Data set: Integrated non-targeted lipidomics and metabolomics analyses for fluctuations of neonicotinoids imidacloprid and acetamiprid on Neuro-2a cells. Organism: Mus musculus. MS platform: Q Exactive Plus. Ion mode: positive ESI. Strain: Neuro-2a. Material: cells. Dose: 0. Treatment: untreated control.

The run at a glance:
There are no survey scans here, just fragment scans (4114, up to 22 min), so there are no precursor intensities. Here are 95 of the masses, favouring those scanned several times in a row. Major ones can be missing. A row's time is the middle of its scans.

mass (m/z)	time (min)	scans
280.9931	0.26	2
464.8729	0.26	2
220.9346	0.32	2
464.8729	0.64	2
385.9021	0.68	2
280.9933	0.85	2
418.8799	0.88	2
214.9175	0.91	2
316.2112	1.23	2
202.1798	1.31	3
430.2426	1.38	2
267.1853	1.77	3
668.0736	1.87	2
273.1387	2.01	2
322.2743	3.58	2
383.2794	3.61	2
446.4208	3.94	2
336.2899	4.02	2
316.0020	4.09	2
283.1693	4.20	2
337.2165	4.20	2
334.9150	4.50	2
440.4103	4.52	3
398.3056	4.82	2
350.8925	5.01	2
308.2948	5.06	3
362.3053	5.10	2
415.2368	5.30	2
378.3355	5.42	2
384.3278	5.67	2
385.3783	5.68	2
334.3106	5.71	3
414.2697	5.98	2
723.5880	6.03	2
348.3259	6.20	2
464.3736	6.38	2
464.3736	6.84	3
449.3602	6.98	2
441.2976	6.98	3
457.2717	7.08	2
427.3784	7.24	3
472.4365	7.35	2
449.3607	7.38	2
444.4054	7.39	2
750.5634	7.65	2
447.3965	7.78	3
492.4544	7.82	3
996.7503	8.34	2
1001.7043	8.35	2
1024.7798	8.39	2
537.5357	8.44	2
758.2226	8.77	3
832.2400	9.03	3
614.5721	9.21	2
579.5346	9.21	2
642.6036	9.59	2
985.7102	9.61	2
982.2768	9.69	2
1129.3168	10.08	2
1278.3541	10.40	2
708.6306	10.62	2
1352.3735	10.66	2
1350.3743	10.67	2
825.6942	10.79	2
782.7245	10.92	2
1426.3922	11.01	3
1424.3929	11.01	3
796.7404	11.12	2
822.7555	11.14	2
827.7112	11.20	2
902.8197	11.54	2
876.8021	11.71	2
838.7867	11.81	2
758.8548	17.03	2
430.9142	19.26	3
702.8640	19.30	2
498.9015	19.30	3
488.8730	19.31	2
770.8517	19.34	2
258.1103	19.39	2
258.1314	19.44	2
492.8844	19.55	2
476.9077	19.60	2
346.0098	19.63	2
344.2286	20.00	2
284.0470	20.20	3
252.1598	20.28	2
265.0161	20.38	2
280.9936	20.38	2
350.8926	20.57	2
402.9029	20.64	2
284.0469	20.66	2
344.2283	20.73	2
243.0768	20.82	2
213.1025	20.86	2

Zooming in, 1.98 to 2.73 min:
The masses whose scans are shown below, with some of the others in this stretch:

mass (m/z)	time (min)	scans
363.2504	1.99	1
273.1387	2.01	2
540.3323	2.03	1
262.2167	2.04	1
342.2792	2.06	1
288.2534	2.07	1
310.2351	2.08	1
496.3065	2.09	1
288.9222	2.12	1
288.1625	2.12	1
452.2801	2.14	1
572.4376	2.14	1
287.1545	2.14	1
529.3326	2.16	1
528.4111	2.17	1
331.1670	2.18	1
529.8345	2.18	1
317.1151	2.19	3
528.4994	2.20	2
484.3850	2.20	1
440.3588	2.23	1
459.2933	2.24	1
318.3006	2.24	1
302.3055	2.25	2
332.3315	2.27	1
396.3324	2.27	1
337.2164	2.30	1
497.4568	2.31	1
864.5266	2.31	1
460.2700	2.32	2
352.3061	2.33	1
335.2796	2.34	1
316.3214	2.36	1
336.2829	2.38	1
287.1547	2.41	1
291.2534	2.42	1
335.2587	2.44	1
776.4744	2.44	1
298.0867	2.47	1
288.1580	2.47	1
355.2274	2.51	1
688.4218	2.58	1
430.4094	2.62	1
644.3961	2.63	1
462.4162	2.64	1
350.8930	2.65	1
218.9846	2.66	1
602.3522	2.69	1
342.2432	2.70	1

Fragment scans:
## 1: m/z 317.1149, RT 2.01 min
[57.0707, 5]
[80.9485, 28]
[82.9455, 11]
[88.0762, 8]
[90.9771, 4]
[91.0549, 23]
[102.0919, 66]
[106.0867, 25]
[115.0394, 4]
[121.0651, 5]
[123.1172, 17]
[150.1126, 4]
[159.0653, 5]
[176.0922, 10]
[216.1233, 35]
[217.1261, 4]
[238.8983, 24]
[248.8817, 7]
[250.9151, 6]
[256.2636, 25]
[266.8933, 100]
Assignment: Fragments with one fitting formula: 106.0867 C4H12NO2+, 102.0919 C5H12NO+, 91.0549 C7H7+, 88.0762 C4H10NO+, 57.0707 C4H9+. Often a marker: 91.0549 (benzyl or tropylium); isomers are possible.

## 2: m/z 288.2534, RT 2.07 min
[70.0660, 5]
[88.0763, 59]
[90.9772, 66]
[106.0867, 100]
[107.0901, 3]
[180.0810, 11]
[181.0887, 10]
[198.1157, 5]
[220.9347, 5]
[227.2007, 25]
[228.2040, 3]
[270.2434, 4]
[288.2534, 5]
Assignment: Fragments: 106.0867 C4H12NO2+, 88.0763 C4H10NO+. Lauryl diethanolamide, CCCCCCCCCCCC(=O)N(CCO)CCO or a close isomer (C16H33NO3, [M+H]+).

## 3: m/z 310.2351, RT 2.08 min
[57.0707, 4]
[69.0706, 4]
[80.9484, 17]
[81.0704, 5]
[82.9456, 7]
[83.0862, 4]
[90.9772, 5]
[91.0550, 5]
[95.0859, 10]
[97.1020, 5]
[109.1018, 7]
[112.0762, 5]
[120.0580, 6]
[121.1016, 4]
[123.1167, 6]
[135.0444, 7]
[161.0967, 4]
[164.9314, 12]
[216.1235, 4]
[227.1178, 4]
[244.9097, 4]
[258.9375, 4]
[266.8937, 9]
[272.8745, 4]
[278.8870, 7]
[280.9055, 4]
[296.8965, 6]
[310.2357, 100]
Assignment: Comes out with scan 2, and the two masses fit one molecule, C16H33NO3, as [M+H]+ there and [M+Na]+ here. So this ion is probably C16H33NNaO3+.

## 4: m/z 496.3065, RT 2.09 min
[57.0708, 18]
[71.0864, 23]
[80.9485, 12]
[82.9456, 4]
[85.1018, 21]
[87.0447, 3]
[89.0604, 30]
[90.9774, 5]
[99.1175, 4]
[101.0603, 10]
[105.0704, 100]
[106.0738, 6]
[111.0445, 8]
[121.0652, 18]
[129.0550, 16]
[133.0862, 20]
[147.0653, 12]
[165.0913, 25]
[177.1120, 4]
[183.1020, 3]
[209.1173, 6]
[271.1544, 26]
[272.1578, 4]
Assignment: Fragments with one fitting formula: 133.0862 C6H13O3+, 105.0704 C8H9+, 89.0604 C4H9O2+, 85.1018 C6H13+, 71.0864 C5H11+. Often a marker: 133.0862 (polyethylene glycol unit), 89.0604 (polyethylene glycol unit); isomers are possible.

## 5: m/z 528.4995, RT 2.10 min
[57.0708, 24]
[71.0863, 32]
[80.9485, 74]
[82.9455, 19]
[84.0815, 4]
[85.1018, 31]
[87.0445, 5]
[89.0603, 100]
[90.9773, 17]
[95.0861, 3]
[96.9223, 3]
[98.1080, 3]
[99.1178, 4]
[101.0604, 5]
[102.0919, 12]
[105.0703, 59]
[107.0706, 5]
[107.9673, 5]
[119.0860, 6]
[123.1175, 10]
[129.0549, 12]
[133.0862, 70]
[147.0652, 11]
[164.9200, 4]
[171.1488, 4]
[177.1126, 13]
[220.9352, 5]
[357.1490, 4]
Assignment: Ion formula probably C32H66NO4+. Another ion of the same compound would help confirm this.

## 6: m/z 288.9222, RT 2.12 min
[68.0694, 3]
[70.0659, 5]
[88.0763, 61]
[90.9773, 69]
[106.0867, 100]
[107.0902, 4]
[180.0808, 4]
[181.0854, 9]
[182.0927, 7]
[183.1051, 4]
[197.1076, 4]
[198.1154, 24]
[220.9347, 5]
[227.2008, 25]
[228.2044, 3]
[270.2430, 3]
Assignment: Reads as inorganic or metal-containing ion.

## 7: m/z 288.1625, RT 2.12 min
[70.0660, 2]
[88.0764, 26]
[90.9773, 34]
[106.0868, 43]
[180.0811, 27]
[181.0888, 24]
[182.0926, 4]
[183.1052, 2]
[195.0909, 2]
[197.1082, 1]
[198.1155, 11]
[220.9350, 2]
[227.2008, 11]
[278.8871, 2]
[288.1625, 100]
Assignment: Fragments with one fitting formula: 106.0868 C4H12NO2+, 88.0764 C4H10NO+.

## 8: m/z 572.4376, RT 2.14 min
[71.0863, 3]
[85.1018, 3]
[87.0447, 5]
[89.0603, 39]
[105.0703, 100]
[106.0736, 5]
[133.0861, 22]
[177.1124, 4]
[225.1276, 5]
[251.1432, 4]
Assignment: Fragments: 105.0703 C8H9+, 89.0603 C4H9O2+. [M+NH4]+ of C28H58O10; a weak lead is CCCCCCCCCCOCCOCCOCCOCCOCCOCCOCCOCCOCCO or something close to it.

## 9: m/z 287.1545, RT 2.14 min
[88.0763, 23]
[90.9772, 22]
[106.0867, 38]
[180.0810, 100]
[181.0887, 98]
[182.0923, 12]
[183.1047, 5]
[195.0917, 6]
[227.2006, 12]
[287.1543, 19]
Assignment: Fragment formulas: 195.0917 C13H11N2+, 180.0810 C13H10N+. Ion C20H19N2+, likely [M+H]+ of C20H18N2; structure open.

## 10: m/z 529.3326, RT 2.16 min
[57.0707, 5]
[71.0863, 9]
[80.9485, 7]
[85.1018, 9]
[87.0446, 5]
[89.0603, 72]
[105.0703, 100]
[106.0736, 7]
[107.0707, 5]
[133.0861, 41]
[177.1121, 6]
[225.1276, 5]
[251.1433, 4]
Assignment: Fragments with one fitting formula: 105.0703 C8H9+, 89.0603 C4H9O2+, 87.0446 C4H7O2+, 85.1018 C6H13+, 71.0863 C5H11+. Often a marker: 89.0603 (polyethylene glycol unit); isomers are possible.

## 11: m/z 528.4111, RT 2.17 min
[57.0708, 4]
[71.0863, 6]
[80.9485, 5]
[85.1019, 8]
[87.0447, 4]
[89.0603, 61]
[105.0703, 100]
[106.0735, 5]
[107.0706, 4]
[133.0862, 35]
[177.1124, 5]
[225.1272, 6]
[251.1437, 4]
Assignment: Fragment formulas: 177.1124 C8H17O4+, 133.0862 C6H13O3+, 105.0703 C8H9+, 89.0603 C4H9O2+, 85.1019 C6H13+, 71.0863 C5H11+. Ion C26H58NO9+, likely [M+NH4]+ of C26H54O9; structure open. Likely class: Organooxygen compounds.
Chance of each structure for C26H54O9 [M+NH4]+:
- CCCCCCCCCCOCCOCCOCCOCCOCCOCCOCCOCCO: 50%
- CC(C)CCCCCCCOCCOCCOCCOCCOCCOCCOCCOCCO: 4%
- not listed: 46%

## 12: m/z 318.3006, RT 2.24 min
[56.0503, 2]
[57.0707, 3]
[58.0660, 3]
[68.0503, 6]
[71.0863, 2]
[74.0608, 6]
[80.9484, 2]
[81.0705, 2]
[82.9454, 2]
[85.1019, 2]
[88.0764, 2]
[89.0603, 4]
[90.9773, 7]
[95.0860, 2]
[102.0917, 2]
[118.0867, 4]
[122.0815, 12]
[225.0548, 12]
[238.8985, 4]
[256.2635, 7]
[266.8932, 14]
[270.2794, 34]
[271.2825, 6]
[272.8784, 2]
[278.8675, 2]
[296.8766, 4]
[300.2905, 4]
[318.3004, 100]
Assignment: Assigned ions: 270.2794 C17H36NO+, 256.2635 C16H34NO+, 122.0815 C4H12NO3+, 74.0608 C3H8NO+. Ion formula probably C18H40NO3+.

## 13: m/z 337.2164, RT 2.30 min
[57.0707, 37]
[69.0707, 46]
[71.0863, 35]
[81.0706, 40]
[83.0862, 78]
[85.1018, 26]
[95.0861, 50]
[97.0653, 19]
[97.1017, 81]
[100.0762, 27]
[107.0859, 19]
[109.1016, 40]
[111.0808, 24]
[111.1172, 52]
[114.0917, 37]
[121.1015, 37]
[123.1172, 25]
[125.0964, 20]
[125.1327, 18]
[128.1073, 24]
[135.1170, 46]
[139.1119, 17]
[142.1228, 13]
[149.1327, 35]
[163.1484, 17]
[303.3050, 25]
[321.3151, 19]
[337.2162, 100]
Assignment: Fragments with one fitting formula: 135.1170 C10H15+, 111.1172 C8H15+, 97.1017 C7H13+, 95.0861 C7H11+, 83.0862 C6H11+.

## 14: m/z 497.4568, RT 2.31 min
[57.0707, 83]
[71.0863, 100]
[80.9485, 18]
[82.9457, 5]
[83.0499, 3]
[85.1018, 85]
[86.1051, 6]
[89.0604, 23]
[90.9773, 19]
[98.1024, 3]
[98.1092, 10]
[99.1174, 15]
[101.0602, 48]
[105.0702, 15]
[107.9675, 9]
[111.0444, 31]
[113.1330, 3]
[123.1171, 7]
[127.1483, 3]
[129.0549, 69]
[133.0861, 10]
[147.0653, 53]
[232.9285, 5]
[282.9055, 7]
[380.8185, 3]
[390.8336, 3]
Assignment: Fragments with one fitting formula: 129.0549 C6H9O3+, 101.0602 C5H9O2+, 85.1018 C6H13+, 71.0863 C5H11+, 57.0707 C4H9+.

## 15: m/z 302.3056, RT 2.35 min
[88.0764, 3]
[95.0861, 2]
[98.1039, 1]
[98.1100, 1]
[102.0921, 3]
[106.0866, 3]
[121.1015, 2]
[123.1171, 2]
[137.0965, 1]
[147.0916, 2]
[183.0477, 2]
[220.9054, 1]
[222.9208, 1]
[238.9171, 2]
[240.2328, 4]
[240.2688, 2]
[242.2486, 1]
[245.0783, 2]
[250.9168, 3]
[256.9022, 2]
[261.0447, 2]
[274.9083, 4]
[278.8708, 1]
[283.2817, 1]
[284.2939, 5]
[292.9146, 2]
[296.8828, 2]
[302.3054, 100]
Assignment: Fragment formulas: 242.2486 C15H32NO+, 240.2688 C16H34N+, 240.2328 C15H30NO+, 121.1015 C9H13+, 95.0861 C7H11+. Composition C18H40NO2+; not identified further.

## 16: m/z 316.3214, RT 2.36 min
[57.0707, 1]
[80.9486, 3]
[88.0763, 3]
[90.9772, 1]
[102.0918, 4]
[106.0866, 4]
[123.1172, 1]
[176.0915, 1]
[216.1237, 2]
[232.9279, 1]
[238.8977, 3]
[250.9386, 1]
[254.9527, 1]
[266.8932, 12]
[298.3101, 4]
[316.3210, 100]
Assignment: Composition C19H42NO2+; not identified further.

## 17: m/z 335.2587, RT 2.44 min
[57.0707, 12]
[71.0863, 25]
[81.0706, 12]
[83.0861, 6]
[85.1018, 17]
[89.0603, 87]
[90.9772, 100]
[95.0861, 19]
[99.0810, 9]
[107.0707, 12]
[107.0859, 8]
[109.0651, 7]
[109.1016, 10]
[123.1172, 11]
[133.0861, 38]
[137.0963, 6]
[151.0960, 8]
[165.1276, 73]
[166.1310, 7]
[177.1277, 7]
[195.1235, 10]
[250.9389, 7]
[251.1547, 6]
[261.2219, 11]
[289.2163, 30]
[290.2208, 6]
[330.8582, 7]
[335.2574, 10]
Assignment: Fragments: 289.2163 C19H29O2+, 165.1276 C11H17O+, 71.0863 C5H11+. Ion formula probably C21H35O3+.

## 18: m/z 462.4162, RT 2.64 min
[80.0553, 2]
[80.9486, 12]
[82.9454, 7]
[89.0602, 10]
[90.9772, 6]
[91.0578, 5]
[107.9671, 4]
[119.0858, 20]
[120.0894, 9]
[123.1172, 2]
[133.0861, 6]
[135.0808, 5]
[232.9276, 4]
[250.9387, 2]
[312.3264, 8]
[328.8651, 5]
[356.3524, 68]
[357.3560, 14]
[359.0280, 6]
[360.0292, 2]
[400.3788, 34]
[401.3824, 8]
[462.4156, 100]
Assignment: Candidate ion formulas, none certain: C26H56NO5+ 0.59. Under C26H56NO5+: peaks explained: 400.3788 C24H50NO3+, 356.3524 C22H46NO2+, 312.3264 C20H42NO+, 119.0858 C9H11+.

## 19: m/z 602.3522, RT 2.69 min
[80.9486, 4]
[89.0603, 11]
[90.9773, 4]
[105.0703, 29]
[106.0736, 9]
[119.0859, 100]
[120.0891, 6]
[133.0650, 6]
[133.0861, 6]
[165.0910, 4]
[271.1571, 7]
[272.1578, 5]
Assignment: Fragments with one fitting formula: 119.0859 C9H11+, 105.0703 C8H9+, 89.0603 C4H9O2+.

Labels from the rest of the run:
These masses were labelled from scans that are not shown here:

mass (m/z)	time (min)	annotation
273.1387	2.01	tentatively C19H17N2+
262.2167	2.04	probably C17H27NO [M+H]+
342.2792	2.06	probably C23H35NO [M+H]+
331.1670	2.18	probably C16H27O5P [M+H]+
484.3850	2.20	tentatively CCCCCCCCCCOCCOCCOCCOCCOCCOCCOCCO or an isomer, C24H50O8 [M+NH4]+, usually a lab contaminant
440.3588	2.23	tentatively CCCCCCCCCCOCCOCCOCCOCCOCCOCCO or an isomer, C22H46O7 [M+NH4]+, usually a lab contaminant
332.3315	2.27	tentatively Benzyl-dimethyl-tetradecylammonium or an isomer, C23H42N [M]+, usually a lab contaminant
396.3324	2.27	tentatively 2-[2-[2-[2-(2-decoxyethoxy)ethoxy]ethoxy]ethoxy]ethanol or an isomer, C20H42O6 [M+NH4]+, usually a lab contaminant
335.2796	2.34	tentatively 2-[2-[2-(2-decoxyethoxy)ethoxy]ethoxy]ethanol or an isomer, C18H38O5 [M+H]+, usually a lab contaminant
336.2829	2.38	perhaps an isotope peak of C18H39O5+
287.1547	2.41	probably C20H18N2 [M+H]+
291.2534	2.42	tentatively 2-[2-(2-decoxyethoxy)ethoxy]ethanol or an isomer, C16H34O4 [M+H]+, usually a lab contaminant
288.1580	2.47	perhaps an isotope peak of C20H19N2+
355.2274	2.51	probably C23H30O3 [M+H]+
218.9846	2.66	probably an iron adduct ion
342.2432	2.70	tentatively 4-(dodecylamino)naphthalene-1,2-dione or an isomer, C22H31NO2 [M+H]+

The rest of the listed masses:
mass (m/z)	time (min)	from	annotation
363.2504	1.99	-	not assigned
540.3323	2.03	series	probably an ethoxylated polymer, one of a series with steps of C2H4O
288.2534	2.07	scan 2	Lauryl diethanolamide or an isomer, C16H33NO3 [M+H]+, usually a lab contaminant
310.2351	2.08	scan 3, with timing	probably [M+Na]+ of the molecule that gives 288.2534 (Lauryl diethanolamide or an isomer), usually a lab contaminant
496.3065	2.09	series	probably an ethoxylated polymer, one of a series with steps of C2H4O
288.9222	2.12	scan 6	probably an inorganic or metal-containing ion
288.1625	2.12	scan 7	not assigned
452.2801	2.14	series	probably an ethoxylated polymer, one of a series with steps of C2H4O
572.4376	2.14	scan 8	tentatively CCCCCCCCCCOCCOCCOCCOCCOCCOCCOCCOCCOCCO or an isomer, C28H58O10 [M+NH4]+, usually a lab contaminant
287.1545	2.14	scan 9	probably C20H18N2 [M+H]+
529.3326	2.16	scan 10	not assigned
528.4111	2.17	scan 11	probably C26H54O9 [M+NH4]+, in a PEG-type series, so probably a contaminant
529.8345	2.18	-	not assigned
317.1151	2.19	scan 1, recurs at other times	not assigned (perhaps background, or a peak's tail)
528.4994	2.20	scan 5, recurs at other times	tentatively C32H66NO4+ (perhaps background, or a peak's tail)
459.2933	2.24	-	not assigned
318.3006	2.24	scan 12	tentatively C18H40NO3+
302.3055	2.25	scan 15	probably C18H40NO2+
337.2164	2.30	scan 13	not assigned
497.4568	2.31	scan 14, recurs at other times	not assigned (perhaps background, or a peak's tail)
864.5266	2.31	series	probably an ethoxylated polymer, one of a series with steps of C2H4O
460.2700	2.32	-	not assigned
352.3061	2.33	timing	probably [M+NH4]+ of the molecule that gives 335.2796 (C18H38O5), usually a lab contaminant
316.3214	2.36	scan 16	probably C19H42NO2+
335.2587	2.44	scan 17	tentatively C21H35O3+
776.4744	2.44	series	probably an ethoxylated polymer, one of a series with steps of C2H4O
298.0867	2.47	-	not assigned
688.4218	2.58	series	probably an ethoxylated polymer, one of a series with steps of C2H4O
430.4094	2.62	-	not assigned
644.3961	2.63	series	probably an ethoxylated polymer, one of a series with steps of C2H4O
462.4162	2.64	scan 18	not assigned
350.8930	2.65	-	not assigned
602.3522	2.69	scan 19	not assigned

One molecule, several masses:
- At 2.07 min, 2 masses probably come from one molecule, Lauryl diethanolamide or an isomer (C16H33NO3), usually a lab contaminant: 288.2534 [M+H]+ and 310.2351 [M+Na]+.
- At 2.34 min, 2 masses probably come from one molecule, tentatively 2-[2-[2-(2-decoxyethoxy)ethoxy]ethoxy]ethanol or an isomer (C18H38O5), usually a lab contaminant: 335.2796 [M+H]+ and 352.3061 [M+NH4]+.